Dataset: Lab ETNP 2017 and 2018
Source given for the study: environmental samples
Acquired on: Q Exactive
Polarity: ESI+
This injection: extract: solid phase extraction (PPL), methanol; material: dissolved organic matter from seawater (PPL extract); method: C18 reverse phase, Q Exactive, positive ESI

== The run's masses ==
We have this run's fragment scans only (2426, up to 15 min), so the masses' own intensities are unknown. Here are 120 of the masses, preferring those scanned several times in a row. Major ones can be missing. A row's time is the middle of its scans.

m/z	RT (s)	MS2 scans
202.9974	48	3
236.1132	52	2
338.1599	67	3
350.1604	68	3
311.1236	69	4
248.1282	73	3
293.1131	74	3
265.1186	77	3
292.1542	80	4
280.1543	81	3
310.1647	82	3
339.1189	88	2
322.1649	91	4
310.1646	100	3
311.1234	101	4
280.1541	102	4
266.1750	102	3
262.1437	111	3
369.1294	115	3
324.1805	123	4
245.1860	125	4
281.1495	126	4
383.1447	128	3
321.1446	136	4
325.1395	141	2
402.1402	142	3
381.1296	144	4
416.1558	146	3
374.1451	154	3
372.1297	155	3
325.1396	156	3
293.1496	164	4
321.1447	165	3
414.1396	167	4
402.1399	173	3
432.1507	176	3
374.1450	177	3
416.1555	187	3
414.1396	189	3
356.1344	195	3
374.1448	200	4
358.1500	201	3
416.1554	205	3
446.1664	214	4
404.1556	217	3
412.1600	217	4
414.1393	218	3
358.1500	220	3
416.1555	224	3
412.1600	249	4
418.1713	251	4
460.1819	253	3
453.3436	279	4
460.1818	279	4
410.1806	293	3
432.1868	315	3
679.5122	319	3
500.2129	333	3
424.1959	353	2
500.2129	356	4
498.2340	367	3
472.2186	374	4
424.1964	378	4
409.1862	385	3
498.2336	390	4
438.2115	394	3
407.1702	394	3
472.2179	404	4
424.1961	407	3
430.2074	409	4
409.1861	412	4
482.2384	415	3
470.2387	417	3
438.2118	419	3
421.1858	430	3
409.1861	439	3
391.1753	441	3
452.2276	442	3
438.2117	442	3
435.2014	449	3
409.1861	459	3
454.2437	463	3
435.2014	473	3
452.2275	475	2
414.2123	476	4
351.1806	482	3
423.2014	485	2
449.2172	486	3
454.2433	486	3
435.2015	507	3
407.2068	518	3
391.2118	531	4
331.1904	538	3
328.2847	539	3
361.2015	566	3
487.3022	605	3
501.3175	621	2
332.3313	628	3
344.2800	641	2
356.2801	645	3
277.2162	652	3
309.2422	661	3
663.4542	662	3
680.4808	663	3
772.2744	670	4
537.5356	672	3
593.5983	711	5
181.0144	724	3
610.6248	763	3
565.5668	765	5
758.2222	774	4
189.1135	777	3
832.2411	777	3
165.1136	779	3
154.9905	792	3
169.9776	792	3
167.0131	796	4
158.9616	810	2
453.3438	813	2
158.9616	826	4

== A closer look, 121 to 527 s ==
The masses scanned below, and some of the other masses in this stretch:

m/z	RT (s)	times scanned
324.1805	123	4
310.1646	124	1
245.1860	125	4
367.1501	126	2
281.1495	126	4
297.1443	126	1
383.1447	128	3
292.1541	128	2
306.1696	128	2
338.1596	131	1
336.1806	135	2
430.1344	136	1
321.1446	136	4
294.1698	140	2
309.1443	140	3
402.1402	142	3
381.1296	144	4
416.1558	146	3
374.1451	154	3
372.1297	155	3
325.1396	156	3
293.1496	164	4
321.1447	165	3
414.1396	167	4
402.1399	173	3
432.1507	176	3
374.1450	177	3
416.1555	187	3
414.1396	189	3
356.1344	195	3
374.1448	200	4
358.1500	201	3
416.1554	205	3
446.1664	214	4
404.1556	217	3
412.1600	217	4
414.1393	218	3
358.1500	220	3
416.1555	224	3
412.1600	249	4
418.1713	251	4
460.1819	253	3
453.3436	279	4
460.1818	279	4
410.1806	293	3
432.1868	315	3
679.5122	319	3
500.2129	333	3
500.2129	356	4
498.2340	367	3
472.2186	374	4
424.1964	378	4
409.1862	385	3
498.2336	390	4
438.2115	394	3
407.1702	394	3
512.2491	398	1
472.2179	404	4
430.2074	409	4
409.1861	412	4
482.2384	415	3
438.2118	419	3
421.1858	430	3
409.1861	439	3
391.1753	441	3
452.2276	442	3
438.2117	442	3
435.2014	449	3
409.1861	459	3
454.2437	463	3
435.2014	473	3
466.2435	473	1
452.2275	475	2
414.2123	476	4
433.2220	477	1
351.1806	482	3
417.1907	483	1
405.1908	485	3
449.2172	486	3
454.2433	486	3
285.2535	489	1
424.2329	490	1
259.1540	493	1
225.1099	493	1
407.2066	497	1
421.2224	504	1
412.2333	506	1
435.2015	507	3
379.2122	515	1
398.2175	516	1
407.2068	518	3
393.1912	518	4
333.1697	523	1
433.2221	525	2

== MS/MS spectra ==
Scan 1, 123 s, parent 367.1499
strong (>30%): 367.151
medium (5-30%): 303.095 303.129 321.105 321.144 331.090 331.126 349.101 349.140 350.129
Best ion formula, uncertain: C17H23N2O7+. The call may need more than this one scan.
Annotated peaks: 367.151 = C17H23N2O7+ (precursor) | 349.140 = C17H21N2O6+ | 321.144 = C16H21N2O5+
Candidates for C17H22N2O7 [M+H]+, with the chance of each: Tryptophan 2-C-mannoside, NC(Cc1c(C2OC(CO)C(O)C(O)C2O)[nH]c2ccccc12)C(=O)O (0.27) | O=C(O)C1Cc2c([nH]c3ccccc23)C(C(O)C(O)C(O)C(O)CO)N1 (0.05) | 1-beta-D-Glucopyranosyl-L-tryptophan, NC(Cc1cn(C2OC(CO)C(O)C(O)C2O)c2ccccc12)C(=O)O (0.03) | something else (0.65)

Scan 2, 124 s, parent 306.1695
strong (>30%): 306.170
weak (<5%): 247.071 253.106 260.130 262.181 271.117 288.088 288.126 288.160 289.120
Best ion formula, uncertain: C17H24NO4+. A better scan would help confirm this.

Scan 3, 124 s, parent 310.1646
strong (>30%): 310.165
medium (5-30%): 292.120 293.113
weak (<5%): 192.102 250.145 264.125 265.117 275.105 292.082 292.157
Best ion formula, uncertain: C16H24NO5+.

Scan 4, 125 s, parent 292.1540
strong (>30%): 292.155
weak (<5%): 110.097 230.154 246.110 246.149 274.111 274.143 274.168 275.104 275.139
Ion formula C16H22NO4+; adduct and structure open.
Annotated peaks: 292.155 = C16H22NO4+ (precursor) | 274.143 = C16H20NO3+ | 246.149 = C15H20NO2+ | 230.154 = C15H20NO+ | 110.097 = C7H12N+

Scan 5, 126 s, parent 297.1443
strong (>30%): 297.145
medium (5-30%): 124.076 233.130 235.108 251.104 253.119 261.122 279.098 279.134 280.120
Best ion formula, uncertain: C14H21N2O5+.
Annotated peaks: 297.145 = C14H21N2O5+ (precursor) | 279.134 = C14H19N2O4+ | 253.119 = C12H17N2O4+ | 235.108 = C12H15N2O3+ | 124.076 = C7H10NO+

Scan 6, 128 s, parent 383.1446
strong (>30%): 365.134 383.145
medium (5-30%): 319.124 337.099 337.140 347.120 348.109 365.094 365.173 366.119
Best ion formula, uncertain: C17H23N2O8+.
Annotated peaks: 383.145 = C17H23N2O8+ (precursor) | 366.119 = C17H20NO8+ | 365.134 = C17H21N2O7+ | 348.109 = C17H18NO7+ | 337.140 = C16H21N2O6+

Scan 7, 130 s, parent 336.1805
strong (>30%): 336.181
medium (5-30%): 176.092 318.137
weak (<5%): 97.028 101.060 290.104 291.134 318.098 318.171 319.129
Best ion formula, uncertain: C18H26NO5+. A better scan would help confirm this.

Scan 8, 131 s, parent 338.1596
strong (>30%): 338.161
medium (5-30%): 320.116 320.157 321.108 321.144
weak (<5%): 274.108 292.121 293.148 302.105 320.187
Best ion formula, uncertain: C17H24NO6+. Another ion of the same compound would help confirm this.

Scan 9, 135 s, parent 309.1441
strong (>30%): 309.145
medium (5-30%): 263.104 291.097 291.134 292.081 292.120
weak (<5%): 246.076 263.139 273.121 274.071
Ion formula C15H21N2O5+; adduct and structure open.

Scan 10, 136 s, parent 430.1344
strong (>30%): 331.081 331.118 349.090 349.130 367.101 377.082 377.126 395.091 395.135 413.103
Ion formula C18H24NO11+; adduct and structure open.

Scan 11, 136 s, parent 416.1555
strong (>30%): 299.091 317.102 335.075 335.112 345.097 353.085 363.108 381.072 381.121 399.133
Ion C18H26NO10+, likely [M+NH4]+ of C18H22O10; structure open.
Annotated peaks: 363.108 = C18H19O8+ | 345.097 = C18H17O7+ | 335.112 = C17H19O7+ | 335.075 = C16H15O8+ | 317.102 = C17H17O6+ | 299.091 = C17H15O5+

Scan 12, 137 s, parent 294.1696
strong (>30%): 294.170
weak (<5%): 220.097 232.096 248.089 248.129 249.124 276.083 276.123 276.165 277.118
Best ion formula, uncertain: C16H24NO4+.

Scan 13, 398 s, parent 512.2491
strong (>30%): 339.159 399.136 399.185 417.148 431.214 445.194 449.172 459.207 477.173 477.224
Best ion formula, uncertain: C25H38NO10+.

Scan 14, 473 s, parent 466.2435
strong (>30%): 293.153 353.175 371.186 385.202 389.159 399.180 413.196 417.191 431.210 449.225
Ion C24H36NO8+, likely [M+NH4]+ of C24H32O8; structure open.
Annotated peaks: 417.191 = C23H29O7+ | 413.196 = C24H29O6+ | 399.180 = C23H27O6+ | 389.159 = C21H25O7+ | 385.202 = C23H29O5+ | 371.186 = C22H27O5+ | 353.175 = C22H25O4+

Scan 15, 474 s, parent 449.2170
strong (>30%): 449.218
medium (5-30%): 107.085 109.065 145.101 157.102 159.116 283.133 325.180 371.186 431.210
Best ion formula, uncertain: C24H33O8+.
Annotated peaks: 449.218 = C24H33O8+ (precursor) | 371.186 = C22H27O5+ | 325.180 = C21H25O3+ | 283.133 = C18H19O3+ | 159.116 = C12H15+ | 157.102 = C12H13+ | 145.101 = C11H13+ | 109.065 = C7H9O+ | 107.085 = C8H11+

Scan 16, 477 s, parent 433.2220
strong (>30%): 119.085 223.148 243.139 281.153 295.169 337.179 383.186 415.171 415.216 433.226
Best ion formula, uncertain: C24H33O7+.
Annotated peaks: 433.226 = C24H33O7+ (precursor) | 383.186 = C23H27O5+ | 337.179 = C22H25O3+ | 295.169 = C20H23O2+ | 281.153 = C19H21O2+ | 223.148 = C17H19+ | 119.085 = C9H11+

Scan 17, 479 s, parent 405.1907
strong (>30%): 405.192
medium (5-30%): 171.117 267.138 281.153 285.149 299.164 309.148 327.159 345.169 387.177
Ion C22H29O7+, likely [M+H]+ of C22H28O7; structure open. Likely class: Prenol lipids.
Annotated peaks: 405.192 = C22H29O7+ (precursor) | 345.169 = C20H25O5+ | 327.159 = C20H23O4+ | 309.148 = C20H21O3+ | 299.164 = C19H23O3+ | 285.149 = C18H21O3+ | 281.153 = C19H21O2+ | 267.138 = C18H19O2+ | 171.117 = C13H15+

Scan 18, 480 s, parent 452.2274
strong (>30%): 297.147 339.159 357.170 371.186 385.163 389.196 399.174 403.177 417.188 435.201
Ion C23H34NO8+, likely [M+NH4]+ of C23H30O8; structure open.
Annotated peaks: 435.201 = C23H31O8+ | 403.177 = C22H27O7+ | 389.196 = C22H29O6+ | 371.186 = C22H27O5+ | 357.170 = C21H25O5+ | 339.159 = C21H23O4+

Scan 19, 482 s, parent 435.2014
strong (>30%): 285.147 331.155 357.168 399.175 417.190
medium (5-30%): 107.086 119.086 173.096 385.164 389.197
Appears at about the same time as scan 18, and the two masses fit one molecule, C23H30O8, as [M+NH4]+ there and [M+H]+ here. Without that clue: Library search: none. No formula scored well. Precursor loses H2O to 417.190, CH2O2 to 389.197. Low-mass fragments fit 119.086 C9H11+, 107.086 C8H11+.

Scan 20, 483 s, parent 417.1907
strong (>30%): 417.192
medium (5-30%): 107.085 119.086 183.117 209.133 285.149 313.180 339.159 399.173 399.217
Best ion formula, uncertain: C23H29O7+.
Annotated peaks: 417.192 = C23H29O7+ (precursor) | 339.159 = C21H23O4+ | 313.180 = C20H25O3+ | 285.149 = C18H21O3+ | 209.133 = C16H17+ | 183.117 = C14H15+ | 119.086 = C9H11+ | 107.085 = C8H11+

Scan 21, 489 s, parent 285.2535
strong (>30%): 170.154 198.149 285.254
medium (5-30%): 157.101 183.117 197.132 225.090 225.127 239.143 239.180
Best ion formula, uncertain: C16H33N2O2+.
Annotated peaks: 285.254 = C16H33N2O2+ (precursor) | 198.149 = C11H20NO2+ | 170.154 = C10H20NO+

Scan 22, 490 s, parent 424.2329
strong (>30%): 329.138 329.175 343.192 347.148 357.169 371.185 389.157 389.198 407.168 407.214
Ion C22H34NO7+, likely [M+NH4]+ of C22H30O7; structure open.
Annotated peaks: 371.185 = C22H27O5+ | 357.169 = C21H25O5+ | 347.148 = C19H23O6+ | 343.192 = C21H27O4+ | 329.175 = C20H25O4+ | 329.138 = C19H21O5+

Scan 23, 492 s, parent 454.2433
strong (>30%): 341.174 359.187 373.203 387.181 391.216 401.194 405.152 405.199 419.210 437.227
Ion C23H36NO8+, likely [M+NH4]+ of C23H32O8; structure open.

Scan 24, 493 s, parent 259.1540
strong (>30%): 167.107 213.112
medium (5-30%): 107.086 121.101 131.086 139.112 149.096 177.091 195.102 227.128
Tentatively dimethyl 4-oxoundecanedioate, COC(=O)CCCCCCC(=O)CCC(=O)OC or a related isomer (C13H22O5, [M+H]+).
Annotated peaks: 227.128 = C12H19O4+ | 213.112 = C11H17O4+ | 195.102 = C11H15O3+ | 177.091 = C11H13O2+ | 167.107 = C10H15O2+ | 149.096 = C10H13O+ | 139.112 = C9H15O+ | 131.086 = C10H11+ | 121.101 = C9H13+ | 107.086 = C8H11+
Candidates for C13H22O5 [M+H]+, with the chance of each: dimethyl 4-oxoundecanedioate, COC(=O)CCCCCCC(=O)CCC(=O)OC (0.14) | something else (0.86)

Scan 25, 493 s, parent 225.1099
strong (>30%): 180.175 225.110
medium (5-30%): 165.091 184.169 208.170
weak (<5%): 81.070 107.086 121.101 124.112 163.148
Ion C10H18NaO4+, likely [M+Na]+ of C10H18O4; structure open.

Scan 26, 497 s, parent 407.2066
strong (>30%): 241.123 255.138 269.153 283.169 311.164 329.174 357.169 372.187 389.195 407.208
Ion C22H31O7+, likely [M+H]+ of C22H30O7; structure open.
Annotated peaks: 407.208 = C22H31O7+ (precursor) | 389.195 = C22H29O6+ | 357.169 = C21H25O5+ | 329.174 = C20H25O4+ | 311.164 = C20H23O3+ | 283.169 = C19H23O2+ | 269.153 = C18H21O2+ | 255.138 = C17H19O2+ | 241.123 = C16H17O2+

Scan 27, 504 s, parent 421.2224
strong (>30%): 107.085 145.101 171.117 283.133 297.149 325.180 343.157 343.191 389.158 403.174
Best ion formula, uncertain: C23H33O7+.
Annotated peaks: 343.191 = C21H27O4+ | 325.180 = C21H25O3+ | 171.117 = C13H15+ | 145.101 = C11H13+ | 107.085 = C8H11+
Candidates for C23H32O7 [M+H]+, with the chance of each: CC12CCC3C(CCC4(O)CC(O)CCC34C(=O)O)C1(O)CCC2C1=CC(=O)OC1 (0.19) | something else (0.81)

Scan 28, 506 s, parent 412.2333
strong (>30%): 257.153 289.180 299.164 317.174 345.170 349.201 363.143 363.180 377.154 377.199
Ion C21H34NO7+, likely [M+NH4]+ of C21H30O7; structure open.
Annotated peaks: 363.180 = C20H27O6+ | 349.201 = C20H29O5+ | 345.170 = C20H25O5+ | 317.174 = C19H25O4+ | 299.164 = C19H23O3+ | 289.180 = C18H25O3+

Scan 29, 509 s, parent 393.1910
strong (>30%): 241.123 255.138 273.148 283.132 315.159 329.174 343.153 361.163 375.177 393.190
Ion C21H29O7+, likely [M+H]+ of C21H28O7; structure open.
Annotated peaks: 393.190 = C21H29O7+ (precursor) | 343.153 = C20H23O5+ | 329.174 = C20H25O4+ | 315.159 = C19H23O4+ | 283.132 = C18H19O3+ | 273.148 = C17H21O3+ | 255.138 = C17H19O2+ | 241.123 = C16H17O2+

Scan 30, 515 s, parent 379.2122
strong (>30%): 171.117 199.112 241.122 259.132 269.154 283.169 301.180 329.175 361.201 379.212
Ion C21H31O6+, likely [M+H]+ of C21H30O6; structure open.
Annotated peaks: 379.212 = C21H31O6+ (precursor) | 361.201 = C21H29O5+ | 329.175 = C20H25O4+ | 301.180 = C19H25O3+ | 283.169 = C19H23O2+ | 269.154 = C18H21O2+ | 199.112 = C14H15O+ | 171.117 = C13H15+

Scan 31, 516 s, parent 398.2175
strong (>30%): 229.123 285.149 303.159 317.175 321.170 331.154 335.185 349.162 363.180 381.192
Ion C20H32NO7+, likely [M+NH4]+ of C20H28O7; structure open.
Annotated peaks: 381.192 = C20H29O7+ | 363.180 = C20H27O6+ | 335.185 = C19H27O5+ | 331.154 = C19H23O5+ | 321.170 = C18H25O5+ | 317.175 = C19H25O4+ | 303.159 = C18H23O4+ | 285.149 = C18H21O3+

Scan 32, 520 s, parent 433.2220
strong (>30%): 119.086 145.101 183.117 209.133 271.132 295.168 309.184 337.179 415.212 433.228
Ion C24H33O7+, likely [M+H]+ of C24H32O7; structure open.
Annotated peaks: 415.212 = C24H31O6+ | 337.179 = C22H25O3+ | 309.184 = C21H25O2+ | 271.132 = C17H19O3+ | 209.133 = C16H17+ | 183.117 = C14H15+ | 145.101 = C11H13+ | 119.086 = C9H11+
Candidates for C24H32O7 [M+H]+, with the chance of each: Chrolactomycin, C=C1C(=O)C2(OC)C(=O)OC34CC(C)C(C(=O)O)=CC3CCCC(C)CC(C)C1OC24 (0.19) | something else (0.81)

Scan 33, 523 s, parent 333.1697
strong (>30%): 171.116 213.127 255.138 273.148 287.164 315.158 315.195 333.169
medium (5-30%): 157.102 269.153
Ion formula C19H25O5+; adduct and structure open.
Annotated peaks: 333.169 = C19H25O5+ (precursor) | 315.158 = C19H23O4+ | 287.164 = C18H23O3+ | 273.148 = C17H21O3+ | 269.153 = C18H21O2+ | 255.138 = C17H19O2+ | 213.127 = C15H17O+ | 171.116 = C13H15+ | 157.102 = C12H13+

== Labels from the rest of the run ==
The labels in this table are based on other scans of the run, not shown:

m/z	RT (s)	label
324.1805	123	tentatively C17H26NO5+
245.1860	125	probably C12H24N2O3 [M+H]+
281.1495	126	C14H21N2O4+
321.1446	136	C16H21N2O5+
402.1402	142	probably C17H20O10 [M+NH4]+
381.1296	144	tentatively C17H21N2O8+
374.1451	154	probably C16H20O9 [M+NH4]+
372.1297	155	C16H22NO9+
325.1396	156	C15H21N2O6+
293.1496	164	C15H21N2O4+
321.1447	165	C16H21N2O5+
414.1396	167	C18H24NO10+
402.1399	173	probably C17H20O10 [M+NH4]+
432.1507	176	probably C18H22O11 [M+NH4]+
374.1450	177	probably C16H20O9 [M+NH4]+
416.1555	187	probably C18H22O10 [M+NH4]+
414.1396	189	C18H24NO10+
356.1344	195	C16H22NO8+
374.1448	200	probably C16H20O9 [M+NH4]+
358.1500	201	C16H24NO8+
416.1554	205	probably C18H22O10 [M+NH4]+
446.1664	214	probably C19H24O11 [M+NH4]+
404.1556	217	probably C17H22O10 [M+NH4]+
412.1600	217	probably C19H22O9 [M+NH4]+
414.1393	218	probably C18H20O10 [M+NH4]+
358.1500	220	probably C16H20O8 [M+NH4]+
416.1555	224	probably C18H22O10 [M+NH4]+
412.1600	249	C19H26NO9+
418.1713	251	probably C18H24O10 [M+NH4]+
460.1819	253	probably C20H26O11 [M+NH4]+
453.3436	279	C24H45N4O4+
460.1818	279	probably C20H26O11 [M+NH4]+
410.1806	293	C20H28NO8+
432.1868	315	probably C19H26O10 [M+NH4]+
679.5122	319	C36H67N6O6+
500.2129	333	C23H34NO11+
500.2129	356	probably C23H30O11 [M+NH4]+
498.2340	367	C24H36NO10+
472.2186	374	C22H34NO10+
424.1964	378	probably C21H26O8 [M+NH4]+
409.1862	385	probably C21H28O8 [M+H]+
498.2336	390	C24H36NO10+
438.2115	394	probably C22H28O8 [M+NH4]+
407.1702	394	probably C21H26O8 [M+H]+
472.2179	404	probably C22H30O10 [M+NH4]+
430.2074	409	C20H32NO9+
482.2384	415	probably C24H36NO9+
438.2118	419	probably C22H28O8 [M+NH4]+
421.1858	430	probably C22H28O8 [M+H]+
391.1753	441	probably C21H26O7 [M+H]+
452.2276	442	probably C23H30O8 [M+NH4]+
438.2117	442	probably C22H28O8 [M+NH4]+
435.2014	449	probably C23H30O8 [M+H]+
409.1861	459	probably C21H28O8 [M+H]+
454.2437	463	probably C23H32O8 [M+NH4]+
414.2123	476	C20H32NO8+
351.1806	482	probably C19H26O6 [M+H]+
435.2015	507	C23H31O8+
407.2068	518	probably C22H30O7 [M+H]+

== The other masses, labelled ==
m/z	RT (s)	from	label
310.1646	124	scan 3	tentatively C16H24NO5+
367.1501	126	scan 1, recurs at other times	tentatively C17H23N2O7+ (perhaps background, or a peak's tail)
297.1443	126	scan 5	tentatively C14H21N2O5+
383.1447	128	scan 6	tentatively C17H23N2O8+
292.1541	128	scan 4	C16H22NO4+
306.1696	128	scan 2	tentatively C17H24NO4+
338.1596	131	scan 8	tentatively C17H24NO6+
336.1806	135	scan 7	tentatively C18H26NO5+
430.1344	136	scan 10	probably C18H24NO11+
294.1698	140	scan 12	tentatively C16H24NO4+
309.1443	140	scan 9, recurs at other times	probably C15H21N2O5+ (perhaps background, or a peak's tail)
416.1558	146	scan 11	probably C18H22O10 [M+NH4]+
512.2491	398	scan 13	tentatively C25H38NO10+
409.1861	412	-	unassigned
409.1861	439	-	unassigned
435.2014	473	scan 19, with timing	probably [M+H]+ of the molecule that gives 452.2275 (C23H30O8)
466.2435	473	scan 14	probably C24H32O8 [M+NH4]+
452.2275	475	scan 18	probably C23H30O8 [M+NH4]+
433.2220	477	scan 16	tentatively C24H33O7+
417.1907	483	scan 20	tentatively C23H29O7+
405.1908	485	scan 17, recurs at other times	probably C22H28O7 [M+H]+ (perhaps background, or a peak's tail)
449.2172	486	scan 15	tentatively C24H33O8+
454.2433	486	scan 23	probably C23H32O8 [M+NH4]+
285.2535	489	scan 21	tentatively C16H33N2O2+
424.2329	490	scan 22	probably C22H30O7 [M+NH4]+
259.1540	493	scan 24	tentatively dimethyl 4-oxoundecanedioate or an isomer, C13H22O5 [M+H]+
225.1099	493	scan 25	probably C10H18O4 [M+Na]+
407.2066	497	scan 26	probably C22H30O7 [M+H]+
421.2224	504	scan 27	tentatively C23H33O7+
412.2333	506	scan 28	probably C21H30O7 [M+NH4]+
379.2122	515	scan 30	probably C21H30O6 [M+H]+
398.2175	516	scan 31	probably C20H28O7 [M+NH4]+
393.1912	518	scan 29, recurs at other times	probably C21H28O7 [M+H]+ (perhaps background, or a peak's tail)
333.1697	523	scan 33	C19H25O5+
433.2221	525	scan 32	probably C24H32O7 [M+H]+

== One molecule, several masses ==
- At 475 s, 2 masses probably come from one molecule, C23H30O8: 452.2275 [M+NH4]+ and 435.2014 [M+H]+.